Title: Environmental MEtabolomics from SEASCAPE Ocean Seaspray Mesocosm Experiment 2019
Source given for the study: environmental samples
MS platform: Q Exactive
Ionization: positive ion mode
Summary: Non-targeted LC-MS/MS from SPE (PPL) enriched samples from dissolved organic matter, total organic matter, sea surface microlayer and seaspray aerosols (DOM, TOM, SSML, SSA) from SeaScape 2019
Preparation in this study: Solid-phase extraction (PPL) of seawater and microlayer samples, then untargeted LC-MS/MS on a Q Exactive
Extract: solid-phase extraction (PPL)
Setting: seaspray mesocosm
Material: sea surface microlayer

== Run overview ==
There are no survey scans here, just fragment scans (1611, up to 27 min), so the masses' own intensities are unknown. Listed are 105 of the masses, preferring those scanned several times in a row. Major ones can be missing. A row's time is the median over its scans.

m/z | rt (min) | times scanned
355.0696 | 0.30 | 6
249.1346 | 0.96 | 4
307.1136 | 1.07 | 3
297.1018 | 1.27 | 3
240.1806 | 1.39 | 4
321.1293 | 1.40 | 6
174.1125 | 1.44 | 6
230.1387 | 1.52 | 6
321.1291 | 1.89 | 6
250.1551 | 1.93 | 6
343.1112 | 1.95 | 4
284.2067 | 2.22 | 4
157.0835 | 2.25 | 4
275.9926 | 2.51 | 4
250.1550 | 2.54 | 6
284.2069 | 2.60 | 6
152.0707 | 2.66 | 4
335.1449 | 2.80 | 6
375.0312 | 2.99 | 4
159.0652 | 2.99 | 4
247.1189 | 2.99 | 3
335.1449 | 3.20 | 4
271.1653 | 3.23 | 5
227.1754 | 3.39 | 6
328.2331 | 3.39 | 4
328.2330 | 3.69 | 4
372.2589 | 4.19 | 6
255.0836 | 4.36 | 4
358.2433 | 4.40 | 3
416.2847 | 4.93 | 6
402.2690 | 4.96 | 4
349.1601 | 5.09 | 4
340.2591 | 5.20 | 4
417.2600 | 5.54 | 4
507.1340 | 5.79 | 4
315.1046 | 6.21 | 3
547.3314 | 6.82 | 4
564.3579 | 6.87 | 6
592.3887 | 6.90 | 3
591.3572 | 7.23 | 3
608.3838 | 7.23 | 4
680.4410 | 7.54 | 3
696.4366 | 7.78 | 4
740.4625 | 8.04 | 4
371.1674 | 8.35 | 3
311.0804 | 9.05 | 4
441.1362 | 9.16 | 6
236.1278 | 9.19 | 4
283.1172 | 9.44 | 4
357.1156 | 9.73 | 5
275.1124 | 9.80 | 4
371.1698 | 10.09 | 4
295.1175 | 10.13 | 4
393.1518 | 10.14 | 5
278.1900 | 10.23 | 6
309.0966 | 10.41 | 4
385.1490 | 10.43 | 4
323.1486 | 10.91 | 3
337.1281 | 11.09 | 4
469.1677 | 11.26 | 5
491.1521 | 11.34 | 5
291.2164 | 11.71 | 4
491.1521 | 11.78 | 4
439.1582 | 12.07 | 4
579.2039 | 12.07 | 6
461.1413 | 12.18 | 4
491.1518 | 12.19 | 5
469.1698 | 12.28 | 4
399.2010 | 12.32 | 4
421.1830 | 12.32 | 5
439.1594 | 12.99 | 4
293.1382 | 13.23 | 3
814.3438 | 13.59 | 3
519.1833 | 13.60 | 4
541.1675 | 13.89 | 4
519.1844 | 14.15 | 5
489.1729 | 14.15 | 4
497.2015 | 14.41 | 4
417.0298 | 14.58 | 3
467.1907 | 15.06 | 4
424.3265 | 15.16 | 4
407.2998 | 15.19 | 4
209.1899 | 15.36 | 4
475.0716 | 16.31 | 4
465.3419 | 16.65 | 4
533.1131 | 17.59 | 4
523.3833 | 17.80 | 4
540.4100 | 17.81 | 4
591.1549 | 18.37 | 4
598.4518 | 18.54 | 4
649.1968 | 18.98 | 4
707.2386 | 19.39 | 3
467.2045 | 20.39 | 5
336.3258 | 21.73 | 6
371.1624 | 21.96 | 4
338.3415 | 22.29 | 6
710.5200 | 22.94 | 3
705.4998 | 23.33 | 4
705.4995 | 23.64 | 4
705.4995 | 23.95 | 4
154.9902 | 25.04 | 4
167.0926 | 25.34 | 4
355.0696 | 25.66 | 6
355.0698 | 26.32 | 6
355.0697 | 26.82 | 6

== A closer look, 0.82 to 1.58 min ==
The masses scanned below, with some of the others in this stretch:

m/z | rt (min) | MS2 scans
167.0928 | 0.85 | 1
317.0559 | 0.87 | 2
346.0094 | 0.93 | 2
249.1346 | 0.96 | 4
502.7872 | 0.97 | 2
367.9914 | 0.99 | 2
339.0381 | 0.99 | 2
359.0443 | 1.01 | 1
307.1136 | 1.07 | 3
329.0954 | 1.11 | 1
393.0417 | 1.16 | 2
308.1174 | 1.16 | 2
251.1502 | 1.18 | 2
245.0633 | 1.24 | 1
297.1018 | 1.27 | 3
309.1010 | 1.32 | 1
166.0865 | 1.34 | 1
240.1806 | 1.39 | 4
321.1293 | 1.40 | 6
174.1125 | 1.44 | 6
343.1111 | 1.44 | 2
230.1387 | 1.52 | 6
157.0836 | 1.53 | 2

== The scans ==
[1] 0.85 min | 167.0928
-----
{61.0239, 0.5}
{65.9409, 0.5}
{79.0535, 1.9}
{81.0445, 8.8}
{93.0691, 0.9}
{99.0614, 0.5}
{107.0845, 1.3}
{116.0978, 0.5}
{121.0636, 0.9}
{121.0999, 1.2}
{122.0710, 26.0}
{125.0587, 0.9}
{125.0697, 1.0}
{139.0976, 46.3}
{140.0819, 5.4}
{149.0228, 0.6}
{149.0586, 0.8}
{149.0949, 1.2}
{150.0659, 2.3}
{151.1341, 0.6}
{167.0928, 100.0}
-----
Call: Ion formula C7H11N4O+; adduct and structure open. Estimated probability 0.99. Class: Diazines.
Peak formulas, by exact mass: 167.0928: C7H11N4O+ precursor | 150.0659: C7H8N3O+ | 140.0819: C6H10N3O+ | 139.0976: C6H11N4+ | 122.0710: C6H8N3+ | 81.0445: C4H5N2+

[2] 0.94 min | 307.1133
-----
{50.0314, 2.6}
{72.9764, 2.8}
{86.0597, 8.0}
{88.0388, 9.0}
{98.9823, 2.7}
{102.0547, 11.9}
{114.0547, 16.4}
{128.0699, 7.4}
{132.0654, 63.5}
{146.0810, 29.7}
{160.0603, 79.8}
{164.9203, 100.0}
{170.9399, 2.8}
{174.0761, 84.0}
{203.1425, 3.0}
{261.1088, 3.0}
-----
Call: C11H19N2O8+; most likely C11H18N2O8 as [M+H]+. No structure assigned. Estimated probability 0.97. Class: Carboxylic acids and derivatives.
Peak formulas, by exact mass: 174.0761: C7H12NO4+ | 160.0603: C6H10NO4+ | 146.0810: C6H12NO3+ | 132.0654: C5H10NO3+ | 128.0699: C6H10NO2+ | 114.0547: C5H8NO2+ | 102.0547: C4H8NO2+ | 88.0388: C3H6NO2+ | 86.0597: C4H8NO+
Structure candidates for C11H18N2O8 [M+H]+, most likely first: CC(C(=O)O)N(CCN(CC(=O)O)CC(=O)O)CC(=O)O, p=14% | COC(=O)CN(CCN(CC(=O)O)CC(=O)O)CC(=O)O (in silico), p=4% | CC(CN(CC(=O)O)CC(=O)O)N(CC(=O)O)CC(=O)O, p=3% | not listed, p=79%

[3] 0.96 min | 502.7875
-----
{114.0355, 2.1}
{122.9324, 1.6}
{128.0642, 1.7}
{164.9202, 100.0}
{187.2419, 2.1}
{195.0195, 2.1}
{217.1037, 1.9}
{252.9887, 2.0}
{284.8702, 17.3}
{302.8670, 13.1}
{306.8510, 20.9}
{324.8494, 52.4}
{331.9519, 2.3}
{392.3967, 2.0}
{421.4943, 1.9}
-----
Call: Reads as inorganic or metal-containing ion. Estimated probability 0.80.

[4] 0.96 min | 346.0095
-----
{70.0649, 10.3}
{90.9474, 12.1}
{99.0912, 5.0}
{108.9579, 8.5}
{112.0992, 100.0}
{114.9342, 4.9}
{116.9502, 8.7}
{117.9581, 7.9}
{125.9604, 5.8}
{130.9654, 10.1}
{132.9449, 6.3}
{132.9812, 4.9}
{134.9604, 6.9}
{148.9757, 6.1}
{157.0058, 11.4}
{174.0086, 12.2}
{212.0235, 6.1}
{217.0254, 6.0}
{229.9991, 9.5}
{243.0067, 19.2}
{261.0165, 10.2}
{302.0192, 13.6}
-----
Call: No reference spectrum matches. Formula: undetermined. Losses from the precursor: CO2 to 302.0192. By mass alone: 99.0912 C5H11N2+, 70.0649 C4H8N+.

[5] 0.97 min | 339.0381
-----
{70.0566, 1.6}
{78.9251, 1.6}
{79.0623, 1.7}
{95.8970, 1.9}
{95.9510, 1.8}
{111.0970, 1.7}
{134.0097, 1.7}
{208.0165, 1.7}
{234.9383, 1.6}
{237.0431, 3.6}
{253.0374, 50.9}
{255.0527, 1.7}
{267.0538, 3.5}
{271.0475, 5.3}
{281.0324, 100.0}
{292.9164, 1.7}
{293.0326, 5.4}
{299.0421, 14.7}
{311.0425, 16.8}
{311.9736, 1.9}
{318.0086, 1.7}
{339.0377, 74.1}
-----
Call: Reads as metal adduct ion. Estimated probability 0.63.

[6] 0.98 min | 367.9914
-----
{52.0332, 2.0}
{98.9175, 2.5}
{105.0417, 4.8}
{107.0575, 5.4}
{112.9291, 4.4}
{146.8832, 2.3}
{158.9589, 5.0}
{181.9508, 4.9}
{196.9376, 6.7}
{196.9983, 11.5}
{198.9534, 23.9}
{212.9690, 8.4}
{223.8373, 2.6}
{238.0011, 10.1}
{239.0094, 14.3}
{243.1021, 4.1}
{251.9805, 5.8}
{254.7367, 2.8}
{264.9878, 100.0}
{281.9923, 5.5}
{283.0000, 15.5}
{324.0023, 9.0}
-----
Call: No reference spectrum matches. Ranked ion formulas (unconfirmed): C10H10NO12S+ 0.22.

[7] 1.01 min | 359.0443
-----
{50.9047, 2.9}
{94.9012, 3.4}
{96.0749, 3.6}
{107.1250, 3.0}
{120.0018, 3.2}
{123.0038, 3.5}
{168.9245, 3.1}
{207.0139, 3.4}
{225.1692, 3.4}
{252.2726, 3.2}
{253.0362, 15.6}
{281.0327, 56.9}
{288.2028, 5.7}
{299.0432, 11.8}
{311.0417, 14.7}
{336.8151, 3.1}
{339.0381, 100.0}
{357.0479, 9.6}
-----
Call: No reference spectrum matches. Formula: undetermined. Losses from the precursor: HF to 339.0381, CH4S to 311.0417.

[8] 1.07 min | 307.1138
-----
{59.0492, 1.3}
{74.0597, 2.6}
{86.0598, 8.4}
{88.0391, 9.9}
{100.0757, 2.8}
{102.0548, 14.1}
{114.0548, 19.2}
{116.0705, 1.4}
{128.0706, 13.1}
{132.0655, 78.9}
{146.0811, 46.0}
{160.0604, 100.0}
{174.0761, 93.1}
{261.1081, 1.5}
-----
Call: C11H19N2O8+; most likely C11H18N2O8 as [M+H]+. No structure assigned. Estimated probability 1.00. Class: Carboxylic acids and derivatives.
Peak formulas, by exact mass: 174.0761: C7H12NO4+ | 160.0604: C6H10NO4+ | 146.0811: C6H12NO3+ | 132.0655: C5H10NO3+ | 128.0706: C6H10NO2+ | 114.0548: C5H8NO2+ | 102.0548: C4H8NO2+ | 88.0391: C3H6NO2+ | 86.0598: C4H8NO+
Structure candidates for C11H18N2O8 [M+H]+, most likely first: CC(C(=O)O)N(CCN(CC(=O)O)CC(=O)O)CC(=O)O, p=14% | COC(=O)CN(CCN(CC(=O)O)CC(=O)O)CC(=O)O (in silico), p=4% | CC(CN(CC(=O)O)CC(=O)O)N(CC(=O)O)CC(=O)O, p=3% | not listed, p=79%

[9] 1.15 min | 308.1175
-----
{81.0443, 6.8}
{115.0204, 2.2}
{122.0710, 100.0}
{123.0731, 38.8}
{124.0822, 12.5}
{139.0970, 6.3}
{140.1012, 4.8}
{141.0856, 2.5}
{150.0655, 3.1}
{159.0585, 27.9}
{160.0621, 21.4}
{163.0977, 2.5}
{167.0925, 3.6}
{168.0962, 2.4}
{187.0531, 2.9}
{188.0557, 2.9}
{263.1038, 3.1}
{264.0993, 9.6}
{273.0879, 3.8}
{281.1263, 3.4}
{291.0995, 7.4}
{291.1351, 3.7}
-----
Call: Tentative composition C13H18N5O2S+. A better scan would help confirm this. Estimated probability 0.88.
Peak formulas, by exact mass: 160.0621: C7H6N5+ | 159.0585: C6H11N2OS+ | 139.0970: C6H11N4+ | 122.0710: C6H8N3+ | 81.0443: C4H5N2+

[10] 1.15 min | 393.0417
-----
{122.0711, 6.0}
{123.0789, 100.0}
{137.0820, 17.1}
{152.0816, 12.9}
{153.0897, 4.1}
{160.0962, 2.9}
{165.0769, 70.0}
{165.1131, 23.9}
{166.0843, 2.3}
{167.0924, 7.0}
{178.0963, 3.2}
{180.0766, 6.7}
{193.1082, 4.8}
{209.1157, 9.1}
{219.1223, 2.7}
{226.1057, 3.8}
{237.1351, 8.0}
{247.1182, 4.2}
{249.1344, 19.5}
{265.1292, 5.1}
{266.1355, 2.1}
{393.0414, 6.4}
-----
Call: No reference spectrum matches. Formula: undetermined. By mass alone: 167.0924 C7H11N4O+, 165.1131 C8H13N4+, 152.0816 C7H10N3O+, 137.0820 C6H9N4+, 122.0711 C6H8N3+.

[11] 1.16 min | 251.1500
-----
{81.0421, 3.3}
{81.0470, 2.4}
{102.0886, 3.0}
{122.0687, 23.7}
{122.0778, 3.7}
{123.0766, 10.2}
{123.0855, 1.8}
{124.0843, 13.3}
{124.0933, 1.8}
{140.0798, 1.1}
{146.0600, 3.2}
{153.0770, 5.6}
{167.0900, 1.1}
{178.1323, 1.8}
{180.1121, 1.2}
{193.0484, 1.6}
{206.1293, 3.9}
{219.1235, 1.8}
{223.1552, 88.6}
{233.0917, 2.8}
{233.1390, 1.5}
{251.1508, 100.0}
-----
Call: Tentative composition C12H19N4O2+. Estimated probability 0.73. Class: Diazines. A better scan would help confirm this.
Peak formulas, by exact mass: 251.1508: C12H19N4O2+ precursor | 223.1552: C11H19N4O+ | 206.1293: C11H16N3O+ | 153.0770: C6H9N4O+
Structure candidates for C12H18N4O2 [M+H]+, most likely first: CC(=CCCO)N(C=O)Cc1cnc(C)nc1N, p=12% | CCC(=O)C(C)N(C=O)Cc1cnc(C)nc1N (in silico), p=6% | not listed, p=82%

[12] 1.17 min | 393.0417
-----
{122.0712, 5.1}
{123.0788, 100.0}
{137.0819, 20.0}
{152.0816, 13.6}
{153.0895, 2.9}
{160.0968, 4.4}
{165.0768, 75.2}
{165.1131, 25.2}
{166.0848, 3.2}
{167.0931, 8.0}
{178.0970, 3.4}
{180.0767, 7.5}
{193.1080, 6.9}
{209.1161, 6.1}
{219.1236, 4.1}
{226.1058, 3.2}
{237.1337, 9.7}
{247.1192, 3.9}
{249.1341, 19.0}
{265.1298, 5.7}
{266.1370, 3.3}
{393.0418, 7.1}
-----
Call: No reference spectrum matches. Formula: undetermined. By mass alone: 165.1131 C8H13N4+, 152.0816 C7H10N3O+, 137.0819 C6H9N4+, 122.0712 C6H8N3+.

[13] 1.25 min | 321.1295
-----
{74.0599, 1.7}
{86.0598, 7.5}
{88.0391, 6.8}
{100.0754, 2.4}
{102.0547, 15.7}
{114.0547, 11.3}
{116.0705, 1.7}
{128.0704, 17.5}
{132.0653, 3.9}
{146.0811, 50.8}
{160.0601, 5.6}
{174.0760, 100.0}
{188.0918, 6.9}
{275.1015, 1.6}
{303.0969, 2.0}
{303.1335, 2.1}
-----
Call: C12H21N2O8+; most likely C12H20N2O8 as [M+H]+. No structure assigned. Estimated probability 0.99. Class: Carboxylic acids and derivatives.
Peak formulas, by exact mass: 188.0918: C8H14NO4+ | 174.0760: C7H12NO4+ | 160.0601: C6H10NO4+ | 146.0811: C6H12NO3+ | 128.0704: C6H10NO2+ | 114.0547: C5H8NO2+ | 102.0547: C4H8NO2+ | 88.0391: C3H6NO2+ | 86.0598: C4H8NO+
Structure candidates for C12H20N2O8 [M+H]+, most likely first: COC(=O)CN(CCN(CC(=O)O)CC(=O)OC)CC(=O)O, p=15% | CC(C(=O)O)N(CCN(CC(=O)O)C(C)C(=O)O)CC(=O)O, p=7% | O=C(O)CCN(CCN(CCC(=O)O)CC(=O)O)CC(=O)O, p=4% | not listed, p=74%

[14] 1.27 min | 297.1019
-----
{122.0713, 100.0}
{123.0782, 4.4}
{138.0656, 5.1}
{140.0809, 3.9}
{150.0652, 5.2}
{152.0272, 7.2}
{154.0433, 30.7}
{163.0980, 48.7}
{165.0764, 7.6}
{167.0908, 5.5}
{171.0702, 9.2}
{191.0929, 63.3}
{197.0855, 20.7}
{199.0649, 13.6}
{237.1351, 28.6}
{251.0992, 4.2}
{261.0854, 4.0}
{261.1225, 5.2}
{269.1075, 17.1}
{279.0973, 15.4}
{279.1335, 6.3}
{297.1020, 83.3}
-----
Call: Tentative composition C12H17N4O3S+. Estimated probability 0.59.
Peak formulas, by exact mass: 297.1020: C12H17N4O3S+ precursor | 237.1351: C11H17N4O2+ | 199.0649: C7H11N4OS+ | 197.0855: C8H13N4S+ | 191.0929: C9H11N4O+ | 171.0702: C6H11N4S+ | 165.0764: C7H9N4O+ | 163.0980: C8H11N4+ | 154.0433: C6H8N3S+ | 152.0272: C6H6N3S+ | 150.0652: C7H8N3O+ | 138.0656: C6H8N3O+ | 122.0713: C6H8N3+

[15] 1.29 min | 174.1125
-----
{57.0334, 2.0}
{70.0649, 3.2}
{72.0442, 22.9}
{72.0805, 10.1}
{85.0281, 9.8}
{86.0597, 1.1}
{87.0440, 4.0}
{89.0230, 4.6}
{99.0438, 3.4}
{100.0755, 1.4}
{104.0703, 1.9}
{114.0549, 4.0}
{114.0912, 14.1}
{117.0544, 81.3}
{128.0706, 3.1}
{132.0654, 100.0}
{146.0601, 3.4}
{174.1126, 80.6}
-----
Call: C8H16NO3+; most likely C8H15NO3 as [M+H]+. No structure assigned. Estimated probability 0.73.
Peak formulas, by exact mass: 174.1126: C8H16NO3+ precursor | 132.0654: C5H10NO3+ | 117.0544: C5H9O3+ | 114.0912: C6H12NO+ | 89.0230: C3H5O3+ | 87.0440: C4H7O2+ | 85.0281: C4H5O2+ | 72.0805: C4H10N+ | 72.0442: C3H6NO+
Structure candidates for C8H15NO3 [M+H]+, most likely first: methyl 2-propan-2-yl-1,2-oxazolidine-5-carboxylate, COC(=O)C1CCN(C(C)C)O1, p=17% | not listed, p=83%

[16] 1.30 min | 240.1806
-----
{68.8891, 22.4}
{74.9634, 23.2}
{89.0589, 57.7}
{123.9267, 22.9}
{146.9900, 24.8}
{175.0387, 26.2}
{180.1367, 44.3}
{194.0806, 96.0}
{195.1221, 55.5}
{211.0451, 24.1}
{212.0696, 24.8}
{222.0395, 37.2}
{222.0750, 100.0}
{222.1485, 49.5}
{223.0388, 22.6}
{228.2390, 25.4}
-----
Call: Tentative composition C10H26NO5+. A better scan would help confirm this.

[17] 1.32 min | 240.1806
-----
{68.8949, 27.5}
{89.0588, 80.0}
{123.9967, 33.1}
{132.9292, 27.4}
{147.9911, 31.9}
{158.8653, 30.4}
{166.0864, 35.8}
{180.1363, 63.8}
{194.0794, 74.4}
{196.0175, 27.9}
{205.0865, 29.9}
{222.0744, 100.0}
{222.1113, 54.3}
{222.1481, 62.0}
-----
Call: Tentative composition C10H26NO5+. A better scan would help confirm this.

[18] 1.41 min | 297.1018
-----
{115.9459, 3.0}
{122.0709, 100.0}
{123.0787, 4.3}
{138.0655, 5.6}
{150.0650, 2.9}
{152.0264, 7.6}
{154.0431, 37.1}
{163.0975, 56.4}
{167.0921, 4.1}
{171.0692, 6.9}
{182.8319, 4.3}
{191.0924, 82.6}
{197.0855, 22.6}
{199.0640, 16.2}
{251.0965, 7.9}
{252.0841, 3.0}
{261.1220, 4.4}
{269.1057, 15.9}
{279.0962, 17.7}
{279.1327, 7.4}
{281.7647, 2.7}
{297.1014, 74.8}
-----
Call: Tentative composition C12H17N4O3S+. Estimated probability 0.59.
Peak formulas, by exact mass: 297.1014: C12H17N4O3S+ precursor | 269.1057: C11H17N4O2S+ | 251.0965: C11H15N4OS+ | 199.0640: C7H11N4OS+ | 197.0855: C8H13N4S+ | 191.0924: C9H11N4O+ | 171.0692: C6H11N4S+ | 167.0921: C7H11N4O+ | 163.0975: C8H11N4+ | 154.0431: C6H8N3S+ | 152.0264: C6H6N3S+ | 138.0655: C6H8N3O+ | 122.0709: C6H8N3+

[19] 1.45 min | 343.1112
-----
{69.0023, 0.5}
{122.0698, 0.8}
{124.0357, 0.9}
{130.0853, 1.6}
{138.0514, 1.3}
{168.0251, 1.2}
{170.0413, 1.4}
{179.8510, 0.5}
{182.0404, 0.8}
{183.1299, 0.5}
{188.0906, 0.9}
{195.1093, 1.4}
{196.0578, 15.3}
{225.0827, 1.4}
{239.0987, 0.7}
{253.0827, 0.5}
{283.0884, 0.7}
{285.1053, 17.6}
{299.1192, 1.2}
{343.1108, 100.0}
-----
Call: This mass peaks at the same time as that of scan 13, and the two masses fit one molecule, C12H20N2O8, as [M+H]+ there and [M+Na]+ here. The ion is then C12H20N2NaO8+.
Peak formulas, by exact mass: 343.1108: C12H20N2NaO8+ precursor | 285.1053: C10H18N2NaO6+ | 283.0884: C10H16N2NaO6+ | 196.0578: C7H11NNaO4+ | 195.1093: C8H16N2NaO2+ | 188.0906: C8H14NO4+ | 170.0413: C5H9NNaO4+ | 138.0514: C5H9NNaO2+ | 130.0853: C6H12NO2+ | 124.0357: C4H7NNaO2+

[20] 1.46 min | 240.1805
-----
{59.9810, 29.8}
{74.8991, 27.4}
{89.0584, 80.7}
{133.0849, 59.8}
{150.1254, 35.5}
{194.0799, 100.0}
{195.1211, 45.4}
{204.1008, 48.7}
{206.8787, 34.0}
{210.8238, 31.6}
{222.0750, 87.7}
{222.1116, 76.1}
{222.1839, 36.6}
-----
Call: Tentative composition C10H26NO5+. A better scan would help confirm this.

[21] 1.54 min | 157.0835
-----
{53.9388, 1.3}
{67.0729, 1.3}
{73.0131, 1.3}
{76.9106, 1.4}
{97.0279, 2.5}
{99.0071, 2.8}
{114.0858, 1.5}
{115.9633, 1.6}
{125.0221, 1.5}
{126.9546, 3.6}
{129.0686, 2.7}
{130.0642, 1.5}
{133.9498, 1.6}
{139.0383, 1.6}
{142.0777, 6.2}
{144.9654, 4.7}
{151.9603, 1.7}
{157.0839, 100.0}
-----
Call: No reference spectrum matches. Formula: undetermined. By mass alone: 99.0071 C4H3O3+, 97.0279 C5H5O2+.

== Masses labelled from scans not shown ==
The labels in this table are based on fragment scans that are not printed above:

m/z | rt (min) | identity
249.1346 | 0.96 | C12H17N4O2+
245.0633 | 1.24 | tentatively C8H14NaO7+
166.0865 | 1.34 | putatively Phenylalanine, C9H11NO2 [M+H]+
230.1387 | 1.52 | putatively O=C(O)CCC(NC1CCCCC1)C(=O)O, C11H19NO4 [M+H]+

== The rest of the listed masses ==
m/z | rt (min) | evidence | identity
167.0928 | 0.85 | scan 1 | C7H11N4O+
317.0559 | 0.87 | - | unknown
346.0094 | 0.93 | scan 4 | unknown
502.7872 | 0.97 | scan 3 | probably an inorganic or metal-containing ion
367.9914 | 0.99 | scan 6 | unknown
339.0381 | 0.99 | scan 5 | probably a metal adduct ion
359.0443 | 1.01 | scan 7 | unknown
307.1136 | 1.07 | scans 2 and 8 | probably C11H18N2O8 [M+H]+
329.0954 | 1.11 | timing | probably [M+Na]+ of the molecule that gives 307.1136 (C11H18N2O8)
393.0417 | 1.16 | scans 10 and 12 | unknown
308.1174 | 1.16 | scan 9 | tentatively C13H18N5O2S+
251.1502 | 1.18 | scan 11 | tentatively C12H19N4O2+
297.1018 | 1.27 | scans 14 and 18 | tentatively C12H17N4O3S+
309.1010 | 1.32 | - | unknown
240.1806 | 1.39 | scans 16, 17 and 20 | tentatively C10H26NO5+, in a PEG-type series, so probably a contaminant
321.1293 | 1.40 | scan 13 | probably C12H20N2O8 [M+H]+
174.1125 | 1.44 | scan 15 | probably C8H15NO3 [M+H]+
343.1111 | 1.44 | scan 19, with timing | probably [M+Na]+ of the molecule that gives 321.1293 (C12H20N2O8)
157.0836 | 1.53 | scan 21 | unknown

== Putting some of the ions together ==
- At 1.07 min, 2 masses probably come from one molecule, C11H18N2O8: 307.1136 [M+H]+ and 329.0954 [M+Na]+.
- At 1.40 min, 2 masses probably come from one molecule, C12H20N2O8: 321.1293 [M+H]+ and 343.1111 [M+Na]+.